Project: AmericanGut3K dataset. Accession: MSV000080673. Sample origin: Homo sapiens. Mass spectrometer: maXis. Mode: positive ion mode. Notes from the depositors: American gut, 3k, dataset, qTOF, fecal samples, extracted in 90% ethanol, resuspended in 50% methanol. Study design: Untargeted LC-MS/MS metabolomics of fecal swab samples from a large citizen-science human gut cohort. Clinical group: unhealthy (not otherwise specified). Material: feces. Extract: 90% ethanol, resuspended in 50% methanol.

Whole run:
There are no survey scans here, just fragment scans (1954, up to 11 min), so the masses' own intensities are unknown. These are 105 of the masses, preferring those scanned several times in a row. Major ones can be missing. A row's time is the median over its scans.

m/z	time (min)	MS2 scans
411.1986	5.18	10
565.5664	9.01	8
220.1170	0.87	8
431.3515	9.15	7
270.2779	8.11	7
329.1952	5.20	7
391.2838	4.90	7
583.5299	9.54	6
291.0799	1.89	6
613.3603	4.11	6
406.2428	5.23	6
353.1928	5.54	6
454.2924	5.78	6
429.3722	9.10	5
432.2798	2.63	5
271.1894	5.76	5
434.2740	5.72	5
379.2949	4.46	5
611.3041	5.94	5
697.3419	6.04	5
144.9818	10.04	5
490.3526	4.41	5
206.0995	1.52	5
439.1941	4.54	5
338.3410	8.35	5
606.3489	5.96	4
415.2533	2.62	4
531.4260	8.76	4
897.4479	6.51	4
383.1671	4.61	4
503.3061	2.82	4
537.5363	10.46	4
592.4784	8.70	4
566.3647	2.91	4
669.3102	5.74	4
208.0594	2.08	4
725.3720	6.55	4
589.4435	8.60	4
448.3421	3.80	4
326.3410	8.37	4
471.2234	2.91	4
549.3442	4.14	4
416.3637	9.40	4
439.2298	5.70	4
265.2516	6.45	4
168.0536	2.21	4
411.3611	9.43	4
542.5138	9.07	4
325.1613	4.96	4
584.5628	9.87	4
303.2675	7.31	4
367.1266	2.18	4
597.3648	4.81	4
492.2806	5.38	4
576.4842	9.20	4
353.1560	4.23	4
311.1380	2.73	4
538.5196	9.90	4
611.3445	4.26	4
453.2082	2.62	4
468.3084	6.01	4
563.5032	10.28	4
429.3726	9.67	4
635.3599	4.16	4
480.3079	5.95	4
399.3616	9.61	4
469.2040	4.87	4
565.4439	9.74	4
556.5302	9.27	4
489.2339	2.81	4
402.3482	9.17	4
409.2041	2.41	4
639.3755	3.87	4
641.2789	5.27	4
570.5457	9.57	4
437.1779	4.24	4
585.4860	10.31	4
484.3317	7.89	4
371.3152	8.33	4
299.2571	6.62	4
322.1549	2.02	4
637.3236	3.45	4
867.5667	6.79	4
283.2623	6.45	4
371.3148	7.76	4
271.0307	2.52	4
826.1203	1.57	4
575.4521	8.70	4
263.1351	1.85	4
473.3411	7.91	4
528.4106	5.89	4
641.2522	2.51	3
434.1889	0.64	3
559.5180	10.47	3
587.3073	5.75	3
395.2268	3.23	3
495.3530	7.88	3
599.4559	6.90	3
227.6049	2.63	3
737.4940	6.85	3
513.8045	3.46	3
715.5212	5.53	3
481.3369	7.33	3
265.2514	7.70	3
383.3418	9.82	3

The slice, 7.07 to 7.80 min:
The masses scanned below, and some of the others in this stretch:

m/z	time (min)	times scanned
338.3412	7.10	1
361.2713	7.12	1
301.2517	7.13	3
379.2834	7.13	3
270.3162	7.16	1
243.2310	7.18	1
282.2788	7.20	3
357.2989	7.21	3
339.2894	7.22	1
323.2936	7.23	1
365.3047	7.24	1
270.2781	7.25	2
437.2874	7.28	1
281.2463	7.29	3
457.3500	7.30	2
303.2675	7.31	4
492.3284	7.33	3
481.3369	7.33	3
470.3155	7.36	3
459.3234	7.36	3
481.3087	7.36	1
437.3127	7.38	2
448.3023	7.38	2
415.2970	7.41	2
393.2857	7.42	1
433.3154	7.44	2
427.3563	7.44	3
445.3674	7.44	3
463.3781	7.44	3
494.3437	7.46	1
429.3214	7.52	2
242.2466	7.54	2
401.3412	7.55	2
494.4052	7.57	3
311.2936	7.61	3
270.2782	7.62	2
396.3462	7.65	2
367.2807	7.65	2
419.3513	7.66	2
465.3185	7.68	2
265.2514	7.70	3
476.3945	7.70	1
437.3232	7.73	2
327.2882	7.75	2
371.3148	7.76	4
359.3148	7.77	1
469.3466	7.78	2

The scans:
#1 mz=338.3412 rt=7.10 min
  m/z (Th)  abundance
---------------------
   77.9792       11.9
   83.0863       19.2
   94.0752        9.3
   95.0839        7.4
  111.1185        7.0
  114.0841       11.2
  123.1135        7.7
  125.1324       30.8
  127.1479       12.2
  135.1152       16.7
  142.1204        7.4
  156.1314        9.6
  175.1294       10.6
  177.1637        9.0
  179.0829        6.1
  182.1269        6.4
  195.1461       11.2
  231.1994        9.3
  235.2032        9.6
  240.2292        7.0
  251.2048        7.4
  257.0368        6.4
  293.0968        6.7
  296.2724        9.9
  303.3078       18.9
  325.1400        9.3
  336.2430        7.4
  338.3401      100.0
Tentative composition C22H44NO+.

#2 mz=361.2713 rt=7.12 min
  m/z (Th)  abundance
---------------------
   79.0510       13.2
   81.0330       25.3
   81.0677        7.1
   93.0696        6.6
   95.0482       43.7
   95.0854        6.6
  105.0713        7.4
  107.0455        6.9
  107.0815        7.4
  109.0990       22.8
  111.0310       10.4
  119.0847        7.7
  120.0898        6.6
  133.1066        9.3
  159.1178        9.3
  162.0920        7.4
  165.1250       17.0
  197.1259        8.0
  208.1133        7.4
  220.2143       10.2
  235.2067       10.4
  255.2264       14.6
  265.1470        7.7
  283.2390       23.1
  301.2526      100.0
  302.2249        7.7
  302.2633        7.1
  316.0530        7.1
Composition C23H37O3+; not identified further. This scan alone may not settle the call. Confidence 0.97.
Peaks:
- 81.0330 C5H5O+
- 93.0696 C7H9+
- 95.0482 C6H7O+
- 95.0854 C7H11+
- 119.0847 C9H11+
- 283.2390 C21H31+ (loss of C2H6O3)
- 301.2526 C21H33O+ (loss of C2H4O2)
Chance of each structure for C23H36O3 [M+H]+:
- 3alpha-Acetyloxy-5alpha-pregnan-20-one, CC(=O)OC1CCC2(C)C(CCC3C2CCC2(C)C(C(C)=O)CCC32)C1 (13%)
- CC(=O)OC1CCC2C3CCC4CC(C(C)=O)CCC4(C)C3CCC12C (7%)
- CCC1CCC2C3CCC4CC(OC(C)=O)CCC4(C)C3C(=O)CC12C (7%)
- none of these (73%)

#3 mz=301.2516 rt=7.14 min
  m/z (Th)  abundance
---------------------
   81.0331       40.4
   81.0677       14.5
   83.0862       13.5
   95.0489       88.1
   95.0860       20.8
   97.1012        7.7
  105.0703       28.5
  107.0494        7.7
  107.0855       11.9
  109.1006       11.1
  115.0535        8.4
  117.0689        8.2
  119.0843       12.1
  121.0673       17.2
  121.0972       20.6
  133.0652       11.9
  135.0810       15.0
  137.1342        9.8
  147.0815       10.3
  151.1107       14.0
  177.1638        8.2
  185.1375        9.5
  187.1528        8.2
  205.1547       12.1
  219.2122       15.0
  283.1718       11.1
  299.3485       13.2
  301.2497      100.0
Tentative composition C21H33O+. Confidence 0.86.
Peaks:
- 81.0331 C5H5O+
- 83.0862 C6H11+
- 95.0489 C6H7O+
- 95.0860 C7H11+
- 97.1012 C7H13+
- 105.0703 C8H9+
- 107.0494 C7H7O+
- 107.0855 C8H11+
- 109.1006 C8H13+
- 115.0535 C9H7+
- 117.0689 C9H9+
- 119.0843 C9H11+
- 133.0652 C9H9O+
- 151.1107 C10H15O+
- 177.1638 C13H21+
- 301.2497 precursor
Chance of each structure for C21H32O [M+H]+:
- Allylestrenol, C=CCC1(O)CCC2C3CCC4=CCCCC4C3CCC21C (25%)
- 4-[4-(2-methylbutyl)cyclohexen-1-yl]butoxybenzene, CCC(C)CC1CC=C(CCCCOc2ccccc2)CC1 (4%)
- 2-[(1E,8Z,11Z)-heptadeca-1,8,11-trienyl]furan, CCCCCC=CCC=CCCCCCC=Cc1ccco1 (4%)
- none of these (67%)

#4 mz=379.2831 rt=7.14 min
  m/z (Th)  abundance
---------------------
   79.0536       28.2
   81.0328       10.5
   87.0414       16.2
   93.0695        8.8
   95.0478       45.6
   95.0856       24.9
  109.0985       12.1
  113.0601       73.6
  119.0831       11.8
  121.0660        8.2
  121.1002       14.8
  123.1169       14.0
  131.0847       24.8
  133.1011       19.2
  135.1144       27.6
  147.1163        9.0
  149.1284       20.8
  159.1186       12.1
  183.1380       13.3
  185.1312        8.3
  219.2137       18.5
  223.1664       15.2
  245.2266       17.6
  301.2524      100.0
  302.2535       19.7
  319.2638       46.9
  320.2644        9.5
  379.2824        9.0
[M+H]+ of C23H38O4; a weak lead is Persenone A, CCCCCC=CCC=CCCCCCC=CC(=O)CC(O)COC(C)=O or something close to it. Confidence 0.51.
Peaks:
- 79.0536 C6H7+
- 81.0328 C5H5O+
- 93.0695 C7H9+
- 95.0478 C6H7O+
- 95.0856 C7H11+
- 113.0601 C6H9O2+
- 121.1002 C9H13+
- 123.1169 C9H15+
- 131.0847 C10H11+
- 133.1011 C10H13+
- 147.1163 C11H15+
- 183.1380 C11H19O2+
- 185.1312 C14H17+
- 245.2266 C18H29+
- 301.2524 C21H33O+ (loss of C2H6O3)
- 319.2638 C21H35O2+ (loss of C2H4O2)
- 379.2824 precursor

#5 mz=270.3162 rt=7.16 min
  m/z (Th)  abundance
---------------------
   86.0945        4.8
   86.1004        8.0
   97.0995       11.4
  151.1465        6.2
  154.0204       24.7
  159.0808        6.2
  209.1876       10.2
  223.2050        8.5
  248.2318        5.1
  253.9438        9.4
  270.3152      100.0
Tentative composition C18H40N+. This scan alone may not settle the call.

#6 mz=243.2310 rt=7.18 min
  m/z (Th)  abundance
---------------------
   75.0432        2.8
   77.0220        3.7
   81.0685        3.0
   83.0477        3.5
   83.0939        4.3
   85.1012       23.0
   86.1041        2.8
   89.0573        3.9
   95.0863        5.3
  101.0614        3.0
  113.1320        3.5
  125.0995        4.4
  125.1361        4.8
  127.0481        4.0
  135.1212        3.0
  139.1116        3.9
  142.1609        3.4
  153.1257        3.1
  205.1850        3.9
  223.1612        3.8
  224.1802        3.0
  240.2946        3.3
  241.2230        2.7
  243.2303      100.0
C15H31O2+; most likely C15H30O2 as [M+H]+. No structure assigned.

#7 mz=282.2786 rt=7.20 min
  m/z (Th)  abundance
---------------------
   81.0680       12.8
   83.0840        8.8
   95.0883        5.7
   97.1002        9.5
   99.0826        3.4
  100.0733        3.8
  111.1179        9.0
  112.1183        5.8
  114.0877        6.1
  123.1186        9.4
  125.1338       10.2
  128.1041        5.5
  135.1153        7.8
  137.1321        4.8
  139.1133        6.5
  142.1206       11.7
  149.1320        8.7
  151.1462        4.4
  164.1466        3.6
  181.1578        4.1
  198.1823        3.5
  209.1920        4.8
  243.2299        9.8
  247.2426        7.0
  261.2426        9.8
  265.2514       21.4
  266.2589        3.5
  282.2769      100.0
C18H36NO+; most likely C18H35NO as [M+H]+. No structure assigned.

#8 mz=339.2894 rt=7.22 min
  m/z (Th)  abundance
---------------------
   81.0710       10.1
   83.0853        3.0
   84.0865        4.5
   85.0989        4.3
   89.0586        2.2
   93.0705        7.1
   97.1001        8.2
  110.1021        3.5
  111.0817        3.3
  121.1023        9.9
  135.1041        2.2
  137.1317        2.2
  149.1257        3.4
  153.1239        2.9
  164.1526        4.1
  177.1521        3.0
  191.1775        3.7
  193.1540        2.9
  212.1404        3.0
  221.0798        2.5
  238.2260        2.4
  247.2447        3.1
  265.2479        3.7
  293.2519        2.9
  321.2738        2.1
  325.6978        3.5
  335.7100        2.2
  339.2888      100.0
Composition C21H39O3+; not identified further.

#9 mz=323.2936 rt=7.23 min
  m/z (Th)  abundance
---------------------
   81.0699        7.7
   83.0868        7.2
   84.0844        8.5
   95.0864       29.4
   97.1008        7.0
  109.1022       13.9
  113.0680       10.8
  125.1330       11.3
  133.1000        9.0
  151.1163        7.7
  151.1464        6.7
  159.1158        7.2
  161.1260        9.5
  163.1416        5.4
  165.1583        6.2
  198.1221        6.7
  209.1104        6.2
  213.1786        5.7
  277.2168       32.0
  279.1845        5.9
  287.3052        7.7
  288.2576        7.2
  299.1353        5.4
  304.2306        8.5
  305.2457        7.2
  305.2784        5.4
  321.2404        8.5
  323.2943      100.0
Tentative composition C21H39O2+.

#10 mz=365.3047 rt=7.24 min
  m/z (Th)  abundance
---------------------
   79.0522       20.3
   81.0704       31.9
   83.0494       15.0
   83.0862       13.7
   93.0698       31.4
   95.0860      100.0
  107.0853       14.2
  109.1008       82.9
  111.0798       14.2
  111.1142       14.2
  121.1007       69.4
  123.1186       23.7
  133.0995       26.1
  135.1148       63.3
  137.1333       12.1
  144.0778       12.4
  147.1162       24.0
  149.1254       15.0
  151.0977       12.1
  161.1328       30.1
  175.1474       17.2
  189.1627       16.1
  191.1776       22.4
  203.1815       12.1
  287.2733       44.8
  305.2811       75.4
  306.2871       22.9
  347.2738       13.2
Composition C23H41O3+; not identified further. Confidence 0.98.
Peaks:
- 81.0704 C6H9+
- 83.0494 C5H7O+
- 83.0862 C6H11+
- 93.0698 C7H9+
- 95.0860 C7H11+
- 107.0853 C8H11+
- 109.1008 C8H13+
- 111.0798 C7H11O+
- 121.1007 C9H13+
- 133.0995 C10H13+
- 147.1162 C11H15+
- 161.1328 C12H17+
- 175.1474 C13H19+
- 189.1627 C14H21+
- 191.1776 C14H23+
- 287.2733 C21H35+ (loss of C2H6O3)
- 305.2811 C21H37O+ (loss of C2H4O2)
Chance of each structure:
- [(12Z,15Z)-4-oxohenicosa-12,15-dienyl] acetate, CCCCCC=CCC=CCCCCCCCC(=O)CCCOC(C)=O as [M+H]+ (5%)
- [(E,2S)-2-hydroxy-4-oxohenicos-12-enyl] acetate, CCCCCCCCC=CCCCCCCCC(=O)CC(O)COC(C)=O as [M+H-H2O]+ (5%)
- none of these (90%)

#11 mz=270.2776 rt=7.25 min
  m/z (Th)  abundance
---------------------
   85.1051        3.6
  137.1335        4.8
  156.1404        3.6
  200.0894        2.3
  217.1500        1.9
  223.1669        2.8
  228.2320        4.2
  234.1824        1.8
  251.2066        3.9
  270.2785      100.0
Tentative composition C17H36NO+.

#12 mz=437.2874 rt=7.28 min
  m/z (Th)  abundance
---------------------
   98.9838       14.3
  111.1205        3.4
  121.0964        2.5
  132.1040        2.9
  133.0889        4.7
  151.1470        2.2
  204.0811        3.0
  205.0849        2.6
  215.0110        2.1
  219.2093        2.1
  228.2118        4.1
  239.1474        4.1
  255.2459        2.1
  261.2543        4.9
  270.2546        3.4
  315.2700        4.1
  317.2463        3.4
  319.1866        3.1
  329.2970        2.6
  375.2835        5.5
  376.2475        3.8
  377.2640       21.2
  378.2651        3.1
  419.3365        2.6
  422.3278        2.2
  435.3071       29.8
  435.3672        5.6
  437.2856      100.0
Tentative composition C23H42NaO6+. This scan alone may not settle the call.

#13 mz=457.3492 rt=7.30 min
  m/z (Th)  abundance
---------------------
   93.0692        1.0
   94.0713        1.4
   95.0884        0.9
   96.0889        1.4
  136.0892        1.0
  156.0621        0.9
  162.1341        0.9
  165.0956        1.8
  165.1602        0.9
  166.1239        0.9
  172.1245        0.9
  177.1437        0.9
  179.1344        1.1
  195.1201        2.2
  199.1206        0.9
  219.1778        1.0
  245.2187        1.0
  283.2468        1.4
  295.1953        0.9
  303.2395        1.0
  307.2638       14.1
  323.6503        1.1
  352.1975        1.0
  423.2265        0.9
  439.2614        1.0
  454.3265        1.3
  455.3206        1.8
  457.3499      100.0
C26H49O6+; most likely C26H48O6 as [M+H]+. No structure assigned. This scan alone may not settle the call. Confidence 0.71.
Peaks:
- 93.0692 C7H9+
- 307.2638 C20H35O2+
- 457.3499 precursor

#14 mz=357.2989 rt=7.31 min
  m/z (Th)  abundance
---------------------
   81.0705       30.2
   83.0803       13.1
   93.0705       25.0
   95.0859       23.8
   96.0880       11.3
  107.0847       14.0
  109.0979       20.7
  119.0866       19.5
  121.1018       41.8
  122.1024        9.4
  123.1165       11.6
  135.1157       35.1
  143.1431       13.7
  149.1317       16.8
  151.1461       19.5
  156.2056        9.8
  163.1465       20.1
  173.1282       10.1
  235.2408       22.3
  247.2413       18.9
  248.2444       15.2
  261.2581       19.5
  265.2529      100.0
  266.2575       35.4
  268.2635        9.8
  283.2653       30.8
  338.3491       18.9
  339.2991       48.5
C21H41O4+; most likely C21H40O4 as [M+H]+. No structure assigned. Confidence 0.94. Likely class: Glycerolipids.
Peaks:
- 81.0705 C6H9+
- 93.0705 C7H9+
- 95.0859 C7H11+
- 107.0847 C8H11+
- 123.1165 C9H15+
- 135.1157 C10H15+
- 143.1431 C9H19O+
- 149.1317 C11H17+
- 163.1465 C12H19+
- 235.2408 C17H31+
- 247.2413 C18H31+
- 261.2581 C19H33+
- 265.2529 C18H33O+ (loss of C3H8O3)

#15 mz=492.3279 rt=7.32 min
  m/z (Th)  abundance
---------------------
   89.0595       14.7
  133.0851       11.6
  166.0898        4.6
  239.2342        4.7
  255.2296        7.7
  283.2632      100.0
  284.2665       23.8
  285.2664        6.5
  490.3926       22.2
Tentative composition C28H46NO6+. This scan alone may not settle the call. Confidence 0.66.
Peaks:
- 239.2342 C16H31O+
- 255.2296 C16H31O2+
- 283.2632 C18H35O2+

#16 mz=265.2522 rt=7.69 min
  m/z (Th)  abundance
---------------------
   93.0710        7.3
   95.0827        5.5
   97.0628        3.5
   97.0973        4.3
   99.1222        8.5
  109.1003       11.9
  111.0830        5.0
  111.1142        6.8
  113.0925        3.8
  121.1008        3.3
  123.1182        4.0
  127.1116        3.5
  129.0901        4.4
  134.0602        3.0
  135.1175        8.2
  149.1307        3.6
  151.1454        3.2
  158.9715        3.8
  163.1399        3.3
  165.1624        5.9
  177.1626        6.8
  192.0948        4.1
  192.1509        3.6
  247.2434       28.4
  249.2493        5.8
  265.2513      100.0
Composition C18H33O+; not identified further. This scan alone may not settle the call.

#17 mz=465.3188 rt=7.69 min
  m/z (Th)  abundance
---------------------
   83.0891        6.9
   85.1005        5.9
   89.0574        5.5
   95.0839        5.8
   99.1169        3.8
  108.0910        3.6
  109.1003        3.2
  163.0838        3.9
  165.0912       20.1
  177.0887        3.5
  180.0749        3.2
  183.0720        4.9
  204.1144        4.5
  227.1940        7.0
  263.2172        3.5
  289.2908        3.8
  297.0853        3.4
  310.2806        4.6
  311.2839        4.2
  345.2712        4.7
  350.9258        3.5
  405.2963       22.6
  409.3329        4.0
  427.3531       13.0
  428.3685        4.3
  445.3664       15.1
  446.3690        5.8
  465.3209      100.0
Mass differences fit C2H4O2 to 405.2963. Small ions: 165.0912 C10H13O2+, 109.1003 C8H13+, 99.1169 C7H15+, 85.1005 C6H13+. Formula: undetermined. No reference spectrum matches.

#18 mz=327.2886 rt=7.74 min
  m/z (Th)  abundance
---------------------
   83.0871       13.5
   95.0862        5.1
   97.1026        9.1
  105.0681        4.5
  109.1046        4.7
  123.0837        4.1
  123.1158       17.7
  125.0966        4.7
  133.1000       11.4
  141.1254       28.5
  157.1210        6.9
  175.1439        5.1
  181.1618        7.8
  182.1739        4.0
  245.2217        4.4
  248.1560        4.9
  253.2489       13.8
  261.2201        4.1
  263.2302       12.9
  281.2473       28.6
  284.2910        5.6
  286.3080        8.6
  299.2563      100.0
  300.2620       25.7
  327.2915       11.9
Tentative composition C20H39O3+. This scan alone may not settle the call. Confidence 0.89.
Peaks:
- 123.1158 C9H15+
- 125.0966 C8H13O+
- 133.1000 C10H13+
- 157.1210 C9H17O2+
- 261.2201 C18H29O+
- 281.2473 C18H33O2+ (loss of C2H6O)
- 299.2563 C18H35O3+ (loss of C2H4)
- 327.2915 precursor

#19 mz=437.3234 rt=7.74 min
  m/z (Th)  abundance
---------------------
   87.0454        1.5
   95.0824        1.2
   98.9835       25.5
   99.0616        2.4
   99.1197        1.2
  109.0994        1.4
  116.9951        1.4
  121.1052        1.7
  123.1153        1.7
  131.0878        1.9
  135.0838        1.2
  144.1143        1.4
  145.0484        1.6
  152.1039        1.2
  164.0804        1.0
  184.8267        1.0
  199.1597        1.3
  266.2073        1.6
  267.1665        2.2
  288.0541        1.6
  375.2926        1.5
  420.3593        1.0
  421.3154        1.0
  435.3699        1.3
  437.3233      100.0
Tentative composition C24H46NaO5+. This ion alone may not settle the call. Confidence 0.68.
Peaks:
- 123.1153 C9H15+
- 145.0484 C6H9O4+
- 437.3233 precursor

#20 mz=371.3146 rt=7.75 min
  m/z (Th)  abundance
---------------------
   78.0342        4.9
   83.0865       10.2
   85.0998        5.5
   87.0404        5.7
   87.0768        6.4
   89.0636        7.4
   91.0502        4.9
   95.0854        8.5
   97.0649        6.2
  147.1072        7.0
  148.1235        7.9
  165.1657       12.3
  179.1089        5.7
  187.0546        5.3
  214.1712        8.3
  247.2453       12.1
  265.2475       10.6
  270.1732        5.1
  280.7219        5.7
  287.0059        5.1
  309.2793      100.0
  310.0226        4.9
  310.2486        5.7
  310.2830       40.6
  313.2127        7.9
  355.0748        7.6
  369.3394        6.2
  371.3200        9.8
Tentative composition C22H43O4+. Confidence 0.83.
Peaks:
- 85.0998 C6H13+
- 95.0854 C7H11+
- 97.0649 C6H9O+
- 309.2793 C20H37O2+ (loss of C2H6O2)

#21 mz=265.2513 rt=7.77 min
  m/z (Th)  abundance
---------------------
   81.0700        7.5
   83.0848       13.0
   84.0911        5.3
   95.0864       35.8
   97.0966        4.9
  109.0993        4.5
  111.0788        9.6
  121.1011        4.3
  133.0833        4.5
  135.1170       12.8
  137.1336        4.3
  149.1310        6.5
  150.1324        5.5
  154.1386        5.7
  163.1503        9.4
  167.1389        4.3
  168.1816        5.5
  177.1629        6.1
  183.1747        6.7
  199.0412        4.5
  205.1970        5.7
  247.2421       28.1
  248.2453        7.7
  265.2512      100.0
Composition C18H33O+; not identified further.

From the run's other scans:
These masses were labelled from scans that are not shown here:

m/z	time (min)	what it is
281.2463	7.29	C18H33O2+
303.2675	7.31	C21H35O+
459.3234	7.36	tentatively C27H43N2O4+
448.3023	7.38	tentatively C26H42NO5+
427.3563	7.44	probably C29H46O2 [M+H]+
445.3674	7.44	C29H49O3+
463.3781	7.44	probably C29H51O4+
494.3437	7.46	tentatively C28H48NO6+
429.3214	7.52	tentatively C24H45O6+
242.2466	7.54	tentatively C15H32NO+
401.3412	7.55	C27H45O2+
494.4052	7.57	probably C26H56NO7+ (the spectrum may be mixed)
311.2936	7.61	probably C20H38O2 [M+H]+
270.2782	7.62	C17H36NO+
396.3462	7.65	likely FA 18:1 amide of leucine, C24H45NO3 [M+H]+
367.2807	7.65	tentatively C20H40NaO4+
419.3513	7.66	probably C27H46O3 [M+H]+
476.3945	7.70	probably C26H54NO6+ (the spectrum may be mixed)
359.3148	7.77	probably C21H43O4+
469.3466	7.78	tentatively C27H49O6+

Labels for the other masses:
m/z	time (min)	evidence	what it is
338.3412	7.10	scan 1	tentatively C22H44NO+
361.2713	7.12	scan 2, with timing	probably [M+H-H2O]+ of the molecule that gives 379.2834 (tentatively Persenone A or an isomer)
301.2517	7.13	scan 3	tentatively C21H33O+
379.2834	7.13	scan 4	tentatively Persenone A or an isomer, C23H38O4 [M+H]+
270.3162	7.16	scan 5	tentatively C18H40N+
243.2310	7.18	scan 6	probably C15H30O2 [M+H]+
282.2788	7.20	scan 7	probably C18H35NO [M+H]+
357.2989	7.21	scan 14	probably C21H40O4 [M+H]+
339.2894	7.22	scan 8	probably C21H39O3+
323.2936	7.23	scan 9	tentatively C21H39O2+
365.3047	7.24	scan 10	C23H41O3+
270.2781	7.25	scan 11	tentatively C17H36NO+
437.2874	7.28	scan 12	tentatively C23H42NaO6+
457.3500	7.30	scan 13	probably C26H48O6 [M+H]+
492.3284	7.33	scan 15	tentatively C28H46NO6+
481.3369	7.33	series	probably a PEG-type polymer or detergent, in a series 44.026 Da apart in neutral mass
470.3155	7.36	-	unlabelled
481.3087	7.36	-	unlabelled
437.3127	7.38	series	probably a PEG-type polymer or detergent, in a series 44.026 Da apart in neutral mass
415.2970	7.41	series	probably a PEG-type polymer or detergent, in a series 44.026 Da apart in neutral mass
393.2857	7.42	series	probably a PEG-type polymer or detergent, in a series 44.026 Da apart in neutral mass
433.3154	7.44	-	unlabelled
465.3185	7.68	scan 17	unlabelled
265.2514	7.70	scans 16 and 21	probably C18H33O+
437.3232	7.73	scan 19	tentatively C24H46NaO5+
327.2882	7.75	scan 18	tentatively C20H39O3+
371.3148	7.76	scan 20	tentatively C22H43O4+

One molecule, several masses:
- At 7.13 min, 2 masses probably come from one molecule, tentatively Persenone A or an isomer (C23H38O4): 379.2834 [M+H]+ and 361.2713 [M+H-H2O]+.